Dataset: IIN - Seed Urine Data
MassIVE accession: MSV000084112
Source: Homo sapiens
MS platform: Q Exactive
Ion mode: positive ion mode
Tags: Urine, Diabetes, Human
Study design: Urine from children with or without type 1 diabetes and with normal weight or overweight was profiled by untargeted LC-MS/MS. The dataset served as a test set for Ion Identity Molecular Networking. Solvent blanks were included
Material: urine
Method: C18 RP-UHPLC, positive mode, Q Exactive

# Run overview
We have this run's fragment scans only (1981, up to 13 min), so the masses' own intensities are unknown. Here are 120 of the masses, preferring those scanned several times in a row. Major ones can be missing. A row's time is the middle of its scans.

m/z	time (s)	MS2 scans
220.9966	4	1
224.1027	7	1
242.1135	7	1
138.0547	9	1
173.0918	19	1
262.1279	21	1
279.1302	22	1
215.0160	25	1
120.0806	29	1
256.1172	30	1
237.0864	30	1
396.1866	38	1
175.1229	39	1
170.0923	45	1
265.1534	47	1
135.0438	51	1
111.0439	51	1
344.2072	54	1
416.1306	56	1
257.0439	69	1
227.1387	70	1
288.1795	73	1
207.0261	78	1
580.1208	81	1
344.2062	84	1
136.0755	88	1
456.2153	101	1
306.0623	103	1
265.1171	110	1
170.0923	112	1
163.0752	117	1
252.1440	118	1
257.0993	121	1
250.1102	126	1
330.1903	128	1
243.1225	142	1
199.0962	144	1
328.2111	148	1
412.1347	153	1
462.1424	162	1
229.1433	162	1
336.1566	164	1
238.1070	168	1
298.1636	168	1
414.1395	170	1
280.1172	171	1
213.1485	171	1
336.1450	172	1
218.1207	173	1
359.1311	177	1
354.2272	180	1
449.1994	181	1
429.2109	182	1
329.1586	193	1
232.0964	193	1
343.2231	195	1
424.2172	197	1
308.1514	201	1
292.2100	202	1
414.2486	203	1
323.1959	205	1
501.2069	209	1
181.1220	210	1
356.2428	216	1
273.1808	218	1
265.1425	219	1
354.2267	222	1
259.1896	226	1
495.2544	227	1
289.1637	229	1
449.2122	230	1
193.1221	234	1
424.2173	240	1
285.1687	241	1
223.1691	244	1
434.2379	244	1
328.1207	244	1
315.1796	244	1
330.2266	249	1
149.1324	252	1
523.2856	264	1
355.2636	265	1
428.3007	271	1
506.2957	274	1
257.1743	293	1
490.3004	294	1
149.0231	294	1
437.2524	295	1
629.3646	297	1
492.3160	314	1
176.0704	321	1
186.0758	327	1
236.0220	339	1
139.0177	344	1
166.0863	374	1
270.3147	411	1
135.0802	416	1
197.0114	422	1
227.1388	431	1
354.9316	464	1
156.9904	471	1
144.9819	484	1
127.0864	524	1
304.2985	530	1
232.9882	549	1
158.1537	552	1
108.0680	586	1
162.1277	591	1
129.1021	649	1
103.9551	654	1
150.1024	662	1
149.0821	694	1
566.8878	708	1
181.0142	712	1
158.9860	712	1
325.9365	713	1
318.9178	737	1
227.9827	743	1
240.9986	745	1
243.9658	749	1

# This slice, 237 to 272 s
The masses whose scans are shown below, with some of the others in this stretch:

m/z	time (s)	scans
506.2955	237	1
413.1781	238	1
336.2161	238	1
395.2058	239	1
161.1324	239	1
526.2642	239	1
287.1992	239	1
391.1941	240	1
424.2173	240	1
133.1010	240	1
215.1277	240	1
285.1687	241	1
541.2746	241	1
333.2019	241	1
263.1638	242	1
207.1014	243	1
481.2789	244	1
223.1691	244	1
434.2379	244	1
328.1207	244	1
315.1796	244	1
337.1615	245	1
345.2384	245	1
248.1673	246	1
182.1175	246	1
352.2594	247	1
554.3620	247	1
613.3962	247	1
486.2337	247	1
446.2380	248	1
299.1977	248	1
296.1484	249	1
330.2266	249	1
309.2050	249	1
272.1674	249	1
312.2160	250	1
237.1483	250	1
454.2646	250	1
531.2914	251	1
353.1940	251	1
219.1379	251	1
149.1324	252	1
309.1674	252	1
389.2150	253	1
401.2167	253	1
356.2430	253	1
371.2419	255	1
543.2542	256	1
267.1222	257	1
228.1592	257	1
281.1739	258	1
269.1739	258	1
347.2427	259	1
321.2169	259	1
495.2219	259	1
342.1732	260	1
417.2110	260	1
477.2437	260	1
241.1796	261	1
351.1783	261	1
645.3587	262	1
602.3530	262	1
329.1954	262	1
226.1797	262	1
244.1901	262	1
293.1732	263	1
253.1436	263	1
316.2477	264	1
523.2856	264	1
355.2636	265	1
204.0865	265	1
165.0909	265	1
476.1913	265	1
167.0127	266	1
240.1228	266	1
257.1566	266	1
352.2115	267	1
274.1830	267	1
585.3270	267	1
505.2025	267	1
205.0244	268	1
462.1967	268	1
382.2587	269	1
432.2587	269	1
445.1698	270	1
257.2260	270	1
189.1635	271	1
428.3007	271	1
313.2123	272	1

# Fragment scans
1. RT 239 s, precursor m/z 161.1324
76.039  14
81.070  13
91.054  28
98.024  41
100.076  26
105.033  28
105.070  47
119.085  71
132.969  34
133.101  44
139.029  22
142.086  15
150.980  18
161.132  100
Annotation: Best ion formula, uncertain: C12H17+.

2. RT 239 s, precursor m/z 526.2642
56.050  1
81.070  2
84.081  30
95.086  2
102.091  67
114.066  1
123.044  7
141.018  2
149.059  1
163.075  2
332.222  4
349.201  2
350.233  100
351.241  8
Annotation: Best ion formula, uncertain: C26H40NO10+. The call may need more than this one scan. Confidence 0.69.
Assigned peaks:
  350.233 C20H32NO4+ loss of C6H8O6
  123.044 C7H7O2+

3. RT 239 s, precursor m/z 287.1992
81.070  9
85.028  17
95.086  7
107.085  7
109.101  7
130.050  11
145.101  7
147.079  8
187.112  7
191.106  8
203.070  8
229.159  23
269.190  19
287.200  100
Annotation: Best ion formula, uncertain: C19H27O2+. Confidence 0.81.
Assigned peaks:
  287.200 C19H27O2+ (precursor)
  269.190 C19H25O+ loss of H2O
  229.159 C16H21O+ loss of C3H6O
  191.106 C12H15O2+ loss of C7H12
  187.112 C13H15O+ loss of C6H12O
  145.101 C11H13+ loss of C8H14O2
  109.101 C8H13+ loss of C11H14O2
  107.085 C8H11+ loss of C11H16O2
  95.086 C7H11+ loss of C12H16O2
  85.028 C4H5O2+
  81.070 C6H9+

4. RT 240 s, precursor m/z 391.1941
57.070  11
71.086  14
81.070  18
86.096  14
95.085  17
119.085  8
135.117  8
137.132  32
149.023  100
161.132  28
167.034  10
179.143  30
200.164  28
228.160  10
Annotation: Low-mass fragments fit 161.132 C12H17+, 137.132 C10H17+, 135.117 C10H15+, 119.085 C9H11+, 95.085 C7H11+, 86.096 C5H12N+, 81.070 C6H9+, 71.086 C5H11+, 57.070 C4H9+.

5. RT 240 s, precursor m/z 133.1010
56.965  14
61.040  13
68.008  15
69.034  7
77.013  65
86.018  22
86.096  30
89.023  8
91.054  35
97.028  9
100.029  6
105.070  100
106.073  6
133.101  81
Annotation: Mass differences fit C2H4 to 105.070, C3H6 to 91.054. Low-mass fragments fit 105.070 C8H9+, 91.054 C7H7+. Commonly read as 91.054 (benzyl or tropylium), though other structures fit.

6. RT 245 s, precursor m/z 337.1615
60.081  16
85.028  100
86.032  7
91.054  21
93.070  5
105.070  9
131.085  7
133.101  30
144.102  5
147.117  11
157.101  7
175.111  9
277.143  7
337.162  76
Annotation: Ion C16H26NaO6+, likely [M+Na]+ of C16H26O6; structure open. This ion alone may not settle the call. Confidence 0.89.
Assigned peaks:
  337.162 C16H26NaO6+ (precursor)
  277.143 C16H21O4+
  175.111 C12H15O+
  157.101 C12H13+
  147.117 C11H15+ loss of C5H11NaO6
  133.101 C10H13+
  131.085 C10H11+
  105.070 C8H9+
  93.070 C7H9+
  91.054 C7H7+
  85.028 C4H5O2+

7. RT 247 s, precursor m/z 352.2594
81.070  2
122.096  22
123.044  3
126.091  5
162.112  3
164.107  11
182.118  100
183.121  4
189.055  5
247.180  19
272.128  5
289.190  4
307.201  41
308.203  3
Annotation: Best ion formula, uncertain: C19H34N3O3+. Confidence 0.82.
Assigned peaks:
  307.201 C17H27N2O3+ loss of C2H7N
  289.190 C17H25N2O2+
  247.180 C15H23N2O+ loss of C4H11NO2
  189.055 C11H9O3+
  182.118 C10H16NO2+ loss of C9H18N2O
  164.107 C10H14NO+ loss of C9H20N2O2
  126.091 C7H12NO+
  122.096 C8H12N+

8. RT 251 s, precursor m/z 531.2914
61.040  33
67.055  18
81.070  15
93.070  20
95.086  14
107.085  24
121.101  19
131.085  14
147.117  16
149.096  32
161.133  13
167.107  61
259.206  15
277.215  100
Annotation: Low-mass fragments fit 161.133 C12H17+, 149.096 C10H13O+, 147.117 C11H15+, 131.085 C10H11+, 121.101 C9H13+, 107.085 C8H11+, 95.086 C7H11+, 93.070 C7H9+, 81.070 C6H9+, 67.055 C5H7+. Formula candidates: C25H43N2O10+ 0.30.

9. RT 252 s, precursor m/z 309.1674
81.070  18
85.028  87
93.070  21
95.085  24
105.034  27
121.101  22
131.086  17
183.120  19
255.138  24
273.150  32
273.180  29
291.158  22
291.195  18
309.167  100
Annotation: Low-mass fragments fit 131.086 C10H11+, 121.101 C9H13+, 95.085 C7H11+, 93.070 C7H9+, 85.028 C4H5O2+, 81.070 C6H9+.

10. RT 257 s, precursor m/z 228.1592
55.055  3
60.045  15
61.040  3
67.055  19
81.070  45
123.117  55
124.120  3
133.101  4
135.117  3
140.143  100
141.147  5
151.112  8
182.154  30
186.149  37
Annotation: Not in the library, but it fragments like 1-acetamido-4-methylcyclohexane-1-carboxylic acid (CC(=O)NC1(C(=O)O)CCC(C)CC1) offset by +28.0313 = +C2H4. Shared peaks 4, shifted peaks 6. So [M+H]+ of C12H21NO3. The formula is firmer than the structure.
Assigned peaks:
  186.149 C10H20NO2+ loss of C2H2O
  182.154 C11H20NO+ loss of CH2O2
  140.143 C9H18N+ loss of C3H4O3
  123.117 C9H15+ loss of C3H7NO3
  81.070 C6H9+ loss of C6H13NO3
  67.055 C5H7+ loss of C7H15NO3
  60.045 C2H6NO+ loss of C10H16O2
  55.055 C4H7+ loss of C8H15NO3

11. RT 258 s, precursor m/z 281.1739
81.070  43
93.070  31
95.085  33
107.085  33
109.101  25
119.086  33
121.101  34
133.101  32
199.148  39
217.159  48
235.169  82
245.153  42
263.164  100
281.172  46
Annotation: Ion C16H25O4+, likely [M+H]+ of C16H24O4; structure open. Confidence 0.72.
Assigned peaks:
  281.172 C16H25O4+ (precursor)
  263.164 C16H23O3+ loss of H2O
  245.153 C16H21O2+ loss of 2 H2O
  235.169 C15H23O2+ loss of CH2O2
  217.159 C15H21O+ loss of CH2O2 + H2O
  199.148 C15H19+
  133.101 C10H13+ loss of C6H12O4
  121.101 C9H13+ loss of C7H12O4
  119.086 C9H11+ loss of C7H14O4
  109.101 C8H13+ loss of C8H12O4
  107.085 C8H11+ loss of C8H14O4
  95.085 C7H11+ loss of C9H14O4
  93.070 C7H9+ loss of C9H16O4
  81.070 C6H9+
Possible structures (probability):
  CC1CCCC=CC2CC(O)CC2C(O)C=CC(=O)O1 as [M+H]+ 0.46
  13,14-dihydro-15-keto-tetranor Prostaglandin D2, CCCCCC(=O)CCC1C(=O)CC(O)C1CCC(=O)O as [M+H-H2O]+ 0.06
  CCCCCC(O)C=CC1=C(CCC(=O)O)C(=O)CC1 as [M+H]+ 0.03
  none of these 0.45

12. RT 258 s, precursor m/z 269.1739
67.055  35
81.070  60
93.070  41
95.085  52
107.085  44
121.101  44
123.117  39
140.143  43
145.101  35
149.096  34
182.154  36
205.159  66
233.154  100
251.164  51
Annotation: Composition C15H25O4+; not identified further. Confidence 1.00.
Assigned peaks:
  251.164 C15H23O3+ loss of H2O
  233.154 C15H21O2+ loss of 2 H2O
  205.159 C14H21O+ loss of CH2O2 + H2O
  149.096 C10H13O+ loss of C5H12O3
  145.101 C11H13+
  123.117 C9H15+ loss of C6H10O4
  121.101 C9H13+ loss of C6H12O4
  107.085 C8H11+ loss of C7H14O4
  95.085 C7H11+ loss of C8H14O4
  93.070 C7H9+ loss of C8H16O4
  81.070 C6H9+ loss of C9H16O4
  67.055 C5H7+

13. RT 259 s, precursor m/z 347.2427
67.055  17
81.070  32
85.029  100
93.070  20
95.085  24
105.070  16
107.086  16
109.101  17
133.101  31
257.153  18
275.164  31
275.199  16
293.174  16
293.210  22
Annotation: Ion C18H35O6+, likely [M+H]+ of C18H34O6; structure open. Confidence 0.94.
Assigned peaks:
  293.210 C18H29O3+ loss of 3 H2O
  133.101 C10H13+
  109.101 C8H13+
  107.086 C8H11+
  105.070 C8H9+
  95.085 C7H11+
  93.070 C7H9+
  85.029 C4H5O2+
  81.070 C6H9+
  67.055 C5H7+

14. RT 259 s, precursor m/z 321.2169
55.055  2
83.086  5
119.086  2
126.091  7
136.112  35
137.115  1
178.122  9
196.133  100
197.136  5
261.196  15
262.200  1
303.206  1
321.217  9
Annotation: Best ion formula, uncertain: C18H29N2O3+. Confidence 0.81.
Assigned peaks:
  321.217 C18H29N2O3+ (precursor)
  261.196 C16H25N2O+ loss of C2H4O2
  196.133 C11H18NO2+ loss of C7H11NO
  178.122 C11H16NO+ loss of C7H13NO2
  136.112 C9H14N+ loss of C9H15NO3
  126.091 C7H12NO+ loss of C11H17NO2
  83.086 C6H11+

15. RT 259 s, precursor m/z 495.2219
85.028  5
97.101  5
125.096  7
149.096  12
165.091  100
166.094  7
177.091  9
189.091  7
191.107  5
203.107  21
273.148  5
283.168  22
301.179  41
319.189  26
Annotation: Composition C25H35O10+; not identified further. Confidence 0.94.
Assigned peaks:
  319.189 C19H27O4+ loss of C6H8O6
  301.179 C19H25O3+ loss of C6H10O7
  283.168 C19H23O2+
  273.148 C17H21O3+
  203.107 C13H15O2+
  191.107 C12H15O2+
  189.091 C12H13O2+
  177.091 C11H13O2+
  165.091 C10H13O2+
  149.096 C10H13O+
  125.096 C8H13O+
  97.101 C7H13+
  85.028 C4H5O2+

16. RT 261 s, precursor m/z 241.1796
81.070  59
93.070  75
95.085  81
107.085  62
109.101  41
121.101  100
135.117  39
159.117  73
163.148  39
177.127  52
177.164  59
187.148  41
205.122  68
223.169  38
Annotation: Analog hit: ilicic acid | C=C(C(=O)O)C1CCC2(C)CCCC(C)(O)C2C1 | [M+H]+ | delta -12.0000 | -C. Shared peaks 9, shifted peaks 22. That gives C14H24O3 ([M+H]+). Treat the relationship as a lead only.
Assigned peaks:
  223.169 C14H23O2+ loss of H2O
  187.148 C14H19+ loss of 3 H2O
  177.164 C13H21+ loss of CH2O2 + H2O
  177.127 C12H17O+
  163.148 C12H19+ loss of C2H6O3
  159.117 C12H15+
  135.117 C10H15+ loss of C4H10O3
  121.101 C9H13+ loss of C5H12O3
  109.101 C8H13+ loss of C6H12O3
  107.085 C8H11+ loss of C6H14O3
  95.085 C7H11+ loss of C7H14O3
  93.070 C7H9+ loss of C7H16O3
  81.070 C6H9+ loss of C8H16O3

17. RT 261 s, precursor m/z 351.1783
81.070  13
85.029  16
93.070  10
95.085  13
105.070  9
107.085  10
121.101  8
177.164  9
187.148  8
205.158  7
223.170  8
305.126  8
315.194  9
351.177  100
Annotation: Best ion formula, uncertain: C17H28NaO6+. The call may need more than this one scan. Confidence 0.53.
Assigned peaks:
  351.177 C17H28NaO6+ (precursor)
  223.170 C14H23O2+ loss of C3H5NaO4
  205.158 C14H21O+ loss of C3H7NaO5
  187.148 C14H19+
  177.164 C13H21+ loss of C4H7NaO6
  121.101 C9H13+
  107.085 C8H11+
  105.070 C8H9+
  95.085 C7H11+
  93.070 C7H9+
  85.029 C4H5O2+
  81.070 C6H9+

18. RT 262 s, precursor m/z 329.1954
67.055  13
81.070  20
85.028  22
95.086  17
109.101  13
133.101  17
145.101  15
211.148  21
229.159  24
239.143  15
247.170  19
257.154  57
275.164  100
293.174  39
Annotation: Ion C17H29O6+, likely [M+H]+ of C17H28O6; structure open. Confidence 0.77.
Assigned peaks:
  293.174 C17H25O4+ loss of 2 H2O
  275.164 C17H23O3+ loss of 3 H2O
  257.154 C17H21O2+
  247.170 C16H23O2+
  239.143 C17H19O+
  229.159 C16H21O+
  211.148 C16H19+
  145.101 C11H13+
  133.101 C10H13+ loss of C7H16O6
  109.101 C8H13+
  95.086 C7H11+
  85.028 C4H5O2+
  81.070 C6H9+
  67.055 C5H7+

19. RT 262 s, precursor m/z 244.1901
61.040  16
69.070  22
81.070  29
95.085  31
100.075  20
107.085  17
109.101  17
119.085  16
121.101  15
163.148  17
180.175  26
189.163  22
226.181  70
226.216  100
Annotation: Ion C13H26NO3+, likely [M+H]+ of C13H25NO3; structure open. Confidence 0.91.
Assigned peaks:
  226.181 C13H24NO2+ loss of H2O
  180.175 C12H22N+ loss of CH2O2 + H2O
  163.148 C12H19+
  121.101 C9H13+
  119.085 C9H11+
  109.101 C8H13+ loss of C5H13NO3
  107.085 C8H11+
  100.075 C5H10NO+ loss of C8H16O2
  95.085 C7H11+ loss of C6H15NO3
  81.070 C6H9+ loss of C7H17NO3
  69.070 C5H9+ loss of C8H17NO3
Possible structures for C13H25NO3 [M+H]+ (probability):
  13-amino-13-oxotridecanoic acid, NC(=O)CCCCCCCCCCCC(=O)O (in silico) 0.09
  N-Undecanoylglycine, CCCCCCCCCCC(=O)NCC(=O)O 0.05
  none of these 0.86

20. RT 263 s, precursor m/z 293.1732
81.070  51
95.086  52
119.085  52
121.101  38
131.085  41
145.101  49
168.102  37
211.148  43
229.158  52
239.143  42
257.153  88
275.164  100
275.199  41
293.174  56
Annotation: Comes out with scan 18, and together they fit one molecule, C17H28O6, as [M+H]+ there and [M+H-2H2O]+ here. That would make the ion C17H25O4+.
Assigned peaks:
  293.174 C17H25O4+ (precursor)
  275.164 C17H23O3+ loss of H2O
  257.153 C17H21O2+ loss of 2 H2O
  239.143 C17H19O+ loss of 3 H2O
  229.158 C16H21O+ loss of CH2O2 + H2O
  211.148 C16H19+
  145.101 C11H13+ loss of C6H12O4
  131.085 C10H11+ loss of C7H14O4
  121.101 C9H13+ loss of C8H12O4
  119.085 C9H11+ loss of C8H14O4
  95.086 C7H11+ loss of C10H14O4
  81.070 C6H9+

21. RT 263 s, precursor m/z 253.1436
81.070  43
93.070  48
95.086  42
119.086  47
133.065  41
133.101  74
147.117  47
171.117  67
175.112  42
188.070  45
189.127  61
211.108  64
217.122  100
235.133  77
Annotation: Composition C14H21O4+; not identified further. Confidence 1.00.
Assigned peaks:
  235.133 C14H19O3+ loss of H2O
  217.122 C14H17O2+ loss of 2 H2O
  189.127 C13H17O+ loss of CH2O2 + H2O
  175.112 C12H15O+ loss of C2H6O3
  171.117 C13H15+
  147.117 C11H15+ loss of C3H6O4
  133.101 C10H13+ loss of C4H8O4
  133.065 C9H9O+ loss of C5H12O3
  119.086 C9H11+ loss of C5H10O4
  95.086 C7H11+ loss of C7H10O4
  93.070 C7H9+ loss of C7H12O4
  81.070 C6H9+ loss of C8H12O4

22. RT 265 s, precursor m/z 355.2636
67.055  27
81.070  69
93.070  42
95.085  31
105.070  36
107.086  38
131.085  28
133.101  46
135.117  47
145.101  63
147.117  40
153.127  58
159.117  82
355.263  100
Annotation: Composition C24H35O2+; not identified further. Confidence 0.93.
Assigned peaks:
  355.263 C24H35O2+ (precursor)
  159.117 C12H15+ loss of C12H20O2
  153.127 C10H17O+
  147.117 C11H15+
  145.101 C11H13+
  135.117 C10H15+
  133.101 C10H13+
  131.085 C10H11+
  107.086 C8H11+
  105.070 C8H9+
  95.085 C7H11+
  93.070 C7H9+
  81.070 C6H9+
  67.055 C5H7+

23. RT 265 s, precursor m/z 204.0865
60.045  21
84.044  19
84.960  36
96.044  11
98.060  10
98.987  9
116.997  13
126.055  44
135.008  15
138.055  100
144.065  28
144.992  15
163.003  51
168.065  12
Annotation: Composition C8H14NO5+; not identified further. Confidence 1.00. Likely class: Organooxygen compounds.
Assigned peaks:
  168.065 C8H10NO3+ loss of 2 H2O
  144.065 C6H10NO3+ loss of C2H4O2
  138.055 C7H8NO2+
  126.055 C6H8NO2+ loss of C2H6O3
  98.060 C5H8NO+ loss of C3H6O4
  96.044 C5H6NO+ loss of C3H8O4
  84.044 C4H6NO+ loss of C4H8O4
  60.045 C2H6NO+ loss of C6H8O4

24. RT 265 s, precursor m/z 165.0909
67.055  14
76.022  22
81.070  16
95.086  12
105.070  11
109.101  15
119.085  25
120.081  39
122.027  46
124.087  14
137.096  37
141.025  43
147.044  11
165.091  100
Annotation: Mass differences fit CO to 137.096, CH2O2 to 119.085, C2H4O2 to 105.070. Low-mass fragments fit 137.096 C9H13O+, 124.087 C6H10N3+, 120.081 C8H10N+, 119.085 C9H11+, 109.101 C8H13+, 105.070 C8H9+, 95.086 C7H11+, 81.070 C6H9+, 67.055 C5H7+. Commonly read as 120.081 (phenylalanine immonium), though other structures fit.

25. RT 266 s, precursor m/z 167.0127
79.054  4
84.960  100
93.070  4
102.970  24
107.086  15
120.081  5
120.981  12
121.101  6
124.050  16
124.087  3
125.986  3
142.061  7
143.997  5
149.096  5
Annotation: Reads as inorganic or metal-containing ion. This scan alone may not settle the call. Confidence 0.78.

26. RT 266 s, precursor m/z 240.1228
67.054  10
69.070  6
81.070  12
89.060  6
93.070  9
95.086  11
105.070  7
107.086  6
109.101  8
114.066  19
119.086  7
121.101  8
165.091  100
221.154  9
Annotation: Composition C12H18NO4+; not identified further. Confidence 0.99. Likely class: Carboxylic acids and derivatives.
Assigned peaks:
  165.091 C10H13O2+ loss of C2H5NO2
  121.101 C9H13+ loss of C3H5NO4
  119.086 C9H11+ loss of C3H7NO4
  109.101 C8H13+ loss of C4H5NO4
  107.086 C8H11+ loss of C4H7NO4
  105.070 C8H9+ loss of C4H9NO4
  95.086 C7H11+ loss of C5H7NO4
  93.070 C7H9+ loss of C5H9NO4
  89.060 C4H9O2+ loss of C8H9NO2
  81.070 C6H9+ loss of C6H9NO4
  69.070 C5H9+ loss of C7H9NO4
  67.054 C5H7+ loss of C7H11NO4

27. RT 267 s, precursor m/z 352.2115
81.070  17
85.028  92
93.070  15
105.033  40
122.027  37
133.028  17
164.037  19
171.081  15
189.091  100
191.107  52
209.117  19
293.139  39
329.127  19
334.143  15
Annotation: Best ion formula, uncertain: C19H30NO5+. Confidence 0.77.
Assigned peaks:
  293.139 C16H21O5+ loss of C3H9N
  209.117 C12H17O3+ loss of C7H13NO2
  191.107 C12H15O2+ loss of C7H15NO3
  189.091 C12H13O2+ loss of C7H17NO3
  171.081 C12H11O+
  133.028 C8H5O2+
  105.033 C7H5O+
  93.070 C7H9+
  85.028 C4H5O2+
  81.070 C6H9+

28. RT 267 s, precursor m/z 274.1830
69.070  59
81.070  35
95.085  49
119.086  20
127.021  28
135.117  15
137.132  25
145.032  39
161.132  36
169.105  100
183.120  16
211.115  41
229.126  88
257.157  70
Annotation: Composition C14H28NO2S+; not identified further. Confidence 0.93.
Assigned peaks:
  257.157 C14H25O2S+ loss of NH3
  229.126 C12H21O2S+ loss of C2H7N
  211.115 C12H19OS+
  183.120 C11H19S+ loss of C3H9NO2
  169.105 C10H17S+ loss of C4H11NO2
  161.132 C12H17+
  145.032 C6H9O2S+ loss of C8H19N
  137.132 C10H17+ loss of C4H11NO2S
  135.117 C10H15+
  127.021 C6H7OS+
  119.086 C9H11+
  95.085 C7H11+ loss of C7H17NO2S
  81.070 C6H9+ loss of C8H19NO2S
  69.070 C5H9+

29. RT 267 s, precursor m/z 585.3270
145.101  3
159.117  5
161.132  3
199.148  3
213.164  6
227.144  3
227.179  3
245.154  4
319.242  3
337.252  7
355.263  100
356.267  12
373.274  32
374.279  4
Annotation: Ion C30H49O11+, likely [M+H]+ of C30H48O11; structure open. Confidence 0.71. Likely class: Steroids and steroid derivatives.
Assigned peaks:
  373.274 C24H37O3+
  355.263 C24H35O2+
  213.164 C16H21+
  159.117 C12H15+
Possible structures for C30H48O11 [M+H]+ (probability):
  hyocholate 6-O-(beta-glucuronate), CC(CCC(=O)O)C1CCC2C3C(O)C(OC4OC(C(=O)O)C(O)C(O)C4O)C4CC(O)CCC4(C)C3CCC12C 0.08
  CC(CCC(=O)O)C1CCC2C3C(OC4OC(C(=O)O)C(O)C(O)C4O)C(O)C4CC(O)CCC4(C)C3CCC12C 0.06
  none of these 0.86

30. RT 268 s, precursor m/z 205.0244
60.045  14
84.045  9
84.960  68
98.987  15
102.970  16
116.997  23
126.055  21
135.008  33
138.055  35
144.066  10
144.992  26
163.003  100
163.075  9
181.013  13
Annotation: Likely calcium adduct ion: CaC3H9N4O4+. Confidence 0.82.

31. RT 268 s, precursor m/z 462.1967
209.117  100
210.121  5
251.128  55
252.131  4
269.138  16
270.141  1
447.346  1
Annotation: Ion C20H32NO11+, likely [M+NH4]+ of C20H28O11; structure open. Confidence 0.99.
Assigned peaks:
  269.138 C14H21O5+ loss of C6H11NO6
  251.128 C14H19O4+
  209.117 C12H17O3+

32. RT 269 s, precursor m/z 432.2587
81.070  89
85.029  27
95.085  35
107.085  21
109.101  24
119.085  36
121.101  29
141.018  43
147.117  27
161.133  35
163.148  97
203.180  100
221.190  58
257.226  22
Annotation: Ion C21H38NO8+, likely [M+NH4]+ of C21H34O8; structure open. Confidence 0.92.
Assigned peaks:
  257.226 C19H29+
  221.190 C15H25O+
  203.180 C15H23+
  163.148 C12H19+
  161.133 C12H17+
  147.117 C11H15+
  141.018 C6H5O4+
  121.101 C9H13+
  119.085 C9H11+
  109.101 C8H13+
  107.085 C8H11+
  95.085 C7H11+
  85.029 C4H5O2+
  81.070 C6H9+

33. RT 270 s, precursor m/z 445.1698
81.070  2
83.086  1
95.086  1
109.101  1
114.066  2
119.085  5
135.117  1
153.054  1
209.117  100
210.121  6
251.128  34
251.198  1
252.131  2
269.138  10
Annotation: Appears at about the same time as scan 31, and the two masses fit one molecule, C20H28O11, as [M+NH4]+ there and [M+H]+ here. That would make the ion C20H29O11+.
Assigned peaks:
  269.138 C14H21O5+ loss of C6H8O6
  251.128 C14H19O4+ loss of C6H10O7
  209.117 C12H17O3+
  119.085 C9H11+
Possible structures for C20H28O11 [M+H]+ (probability):
  CCCCCc1oc(CCC(=O)OC2OC(C(=O)O)C(O)C(O)C2O)c(C(=O)O)c1C (in silico) 0.11
  none of these 0.89

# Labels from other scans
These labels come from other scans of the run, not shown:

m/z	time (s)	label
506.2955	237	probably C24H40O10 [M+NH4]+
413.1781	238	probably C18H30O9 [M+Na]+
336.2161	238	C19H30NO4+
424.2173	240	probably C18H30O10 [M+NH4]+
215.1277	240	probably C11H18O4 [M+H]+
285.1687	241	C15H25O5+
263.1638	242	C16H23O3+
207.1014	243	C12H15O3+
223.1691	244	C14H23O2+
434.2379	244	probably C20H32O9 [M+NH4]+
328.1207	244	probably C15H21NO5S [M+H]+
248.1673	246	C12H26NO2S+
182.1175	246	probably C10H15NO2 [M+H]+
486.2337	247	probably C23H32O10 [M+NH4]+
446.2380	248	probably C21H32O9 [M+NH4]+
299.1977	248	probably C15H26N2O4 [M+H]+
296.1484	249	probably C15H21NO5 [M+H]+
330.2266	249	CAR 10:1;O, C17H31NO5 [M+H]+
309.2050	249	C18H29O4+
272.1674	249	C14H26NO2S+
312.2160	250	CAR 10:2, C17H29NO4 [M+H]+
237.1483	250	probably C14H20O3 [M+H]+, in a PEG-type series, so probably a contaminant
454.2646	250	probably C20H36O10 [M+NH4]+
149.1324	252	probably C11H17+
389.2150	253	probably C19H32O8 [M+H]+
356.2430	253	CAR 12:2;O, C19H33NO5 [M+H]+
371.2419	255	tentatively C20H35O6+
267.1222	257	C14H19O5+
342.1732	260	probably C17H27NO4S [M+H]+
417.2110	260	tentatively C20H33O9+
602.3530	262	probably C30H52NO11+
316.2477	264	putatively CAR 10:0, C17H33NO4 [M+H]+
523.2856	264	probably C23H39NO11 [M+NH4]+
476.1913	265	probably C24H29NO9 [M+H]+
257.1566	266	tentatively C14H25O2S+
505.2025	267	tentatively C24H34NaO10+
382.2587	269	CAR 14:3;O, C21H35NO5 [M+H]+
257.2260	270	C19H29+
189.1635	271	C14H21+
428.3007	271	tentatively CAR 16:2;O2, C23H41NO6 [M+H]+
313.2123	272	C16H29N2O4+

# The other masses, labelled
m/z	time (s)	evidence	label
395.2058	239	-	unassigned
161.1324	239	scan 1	tentatively C12H17+
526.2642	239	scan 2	tentatively C26H40NO10+
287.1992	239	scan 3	tentatively C19H27O2+
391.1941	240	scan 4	unassigned
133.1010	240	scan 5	unassigned
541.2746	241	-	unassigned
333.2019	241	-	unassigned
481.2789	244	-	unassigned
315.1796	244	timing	probably [M+H]+ of the molecule that gives 337.1615 (C16H26O6)
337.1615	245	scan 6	probably C16H26O6 [M+Na]+
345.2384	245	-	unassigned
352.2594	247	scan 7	tentatively C19H34N3O3+
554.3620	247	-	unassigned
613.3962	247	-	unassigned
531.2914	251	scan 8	unassigned
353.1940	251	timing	probably [M+H-2H2O]+ of the molecule that gives 389.2150 (C19H32O8)
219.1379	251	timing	probably [M+H-H2O]+ of the molecule that gives 237.1483 (C14H20O3), in a PEG-type series, so probably a contaminant
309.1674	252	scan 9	unassigned
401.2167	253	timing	probably [M+H-2H2O]+ of the molecule that gives 454.2646 (C20H36O10)
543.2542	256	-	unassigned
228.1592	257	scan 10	probably C12H21NO3 [M+H]+
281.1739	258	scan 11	probably C16H24O4 [M+H]+, in a PEG-type series, so probably a contaminant
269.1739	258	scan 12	C15H25O4+
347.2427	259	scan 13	probably C18H34O6 [M+H]+
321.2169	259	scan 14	tentatively C18H29N2O3+
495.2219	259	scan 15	C25H35O10+
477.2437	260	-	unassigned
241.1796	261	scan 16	probably C14H24O3 [M+H]+
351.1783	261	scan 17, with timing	probably [M+Na]+ of the molecule that gives 329.1954 (C17H28O6)
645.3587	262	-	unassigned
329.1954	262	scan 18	probably C17H28O6 [M+H]+
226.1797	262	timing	probably [M+H-H2O]+ of the molecule that gives 244.1901 (C13H25NO3)
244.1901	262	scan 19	probably C13H25NO3 [M+H]+
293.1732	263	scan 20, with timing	probably [M+H-2H2O]+ of the molecule that gives 329.1954 (C17H28O6)
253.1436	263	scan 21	C14H21O4+
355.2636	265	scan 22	C24H35O2+
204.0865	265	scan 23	C8H14NO5+
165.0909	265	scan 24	unassigned
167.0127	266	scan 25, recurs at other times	probably an inorganic or metal-containing ion (perhaps background, or a peak's tail)
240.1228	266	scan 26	C12H18NO4+
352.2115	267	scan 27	tentatively C19H30NO5+
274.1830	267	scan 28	C14H28NO2S+
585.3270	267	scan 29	probably C30H48O11 [M+H]+
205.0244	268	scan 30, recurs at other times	probably a calcium adduct ion (perhaps background, or a peak's tail)
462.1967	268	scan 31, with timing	probably [M+NH4]+ of the molecule that gives 445.1698 (C20H28O11)
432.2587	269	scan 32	probably C21H34O8 [M+NH4]+
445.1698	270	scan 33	probably C20H28O11 [M+H]+

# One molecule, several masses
- At 245 s, 2 masses probably come from one molecule, C16H26O6: 337.1615 [M+Na]+ and 315.1796 [M+H]+.
- At 250 s, 2 masses probably come from one molecule, C14H20O3, in a PEG-type series, so probably a contaminant: 237.1483 [M+H]+ and 219.1379 [M+H-H2O]+.
- At 250 s, 2 masses probably come from one molecule, C20H36O10: 454.2646 [M+NH4]+ and 401.2167 [M+H-2H2O]+.
- At 253 s, 2 masses probably come from one molecule, C19H32O8: 389.2150 [M+H]+ and 353.1940 [M+H-2H2O]+.
- At 262 s, 3 masses probably come from one molecule, C17H28O6: 329.1954 [M+H]+, 351.1783 [M+Na]+ and 293.1732 [M+H-2H2O]+.
- At 262 s, 2 masses probably come from one molecule, C13H25NO3: 244.1901 [M+H]+ and 226.1797 [M+H-H2O]+.
- At 270 s, 2 masses probably come from one molecule, C20H28O11: 445.1698 [M+H]+ and 462.1967 [M+NH4]+.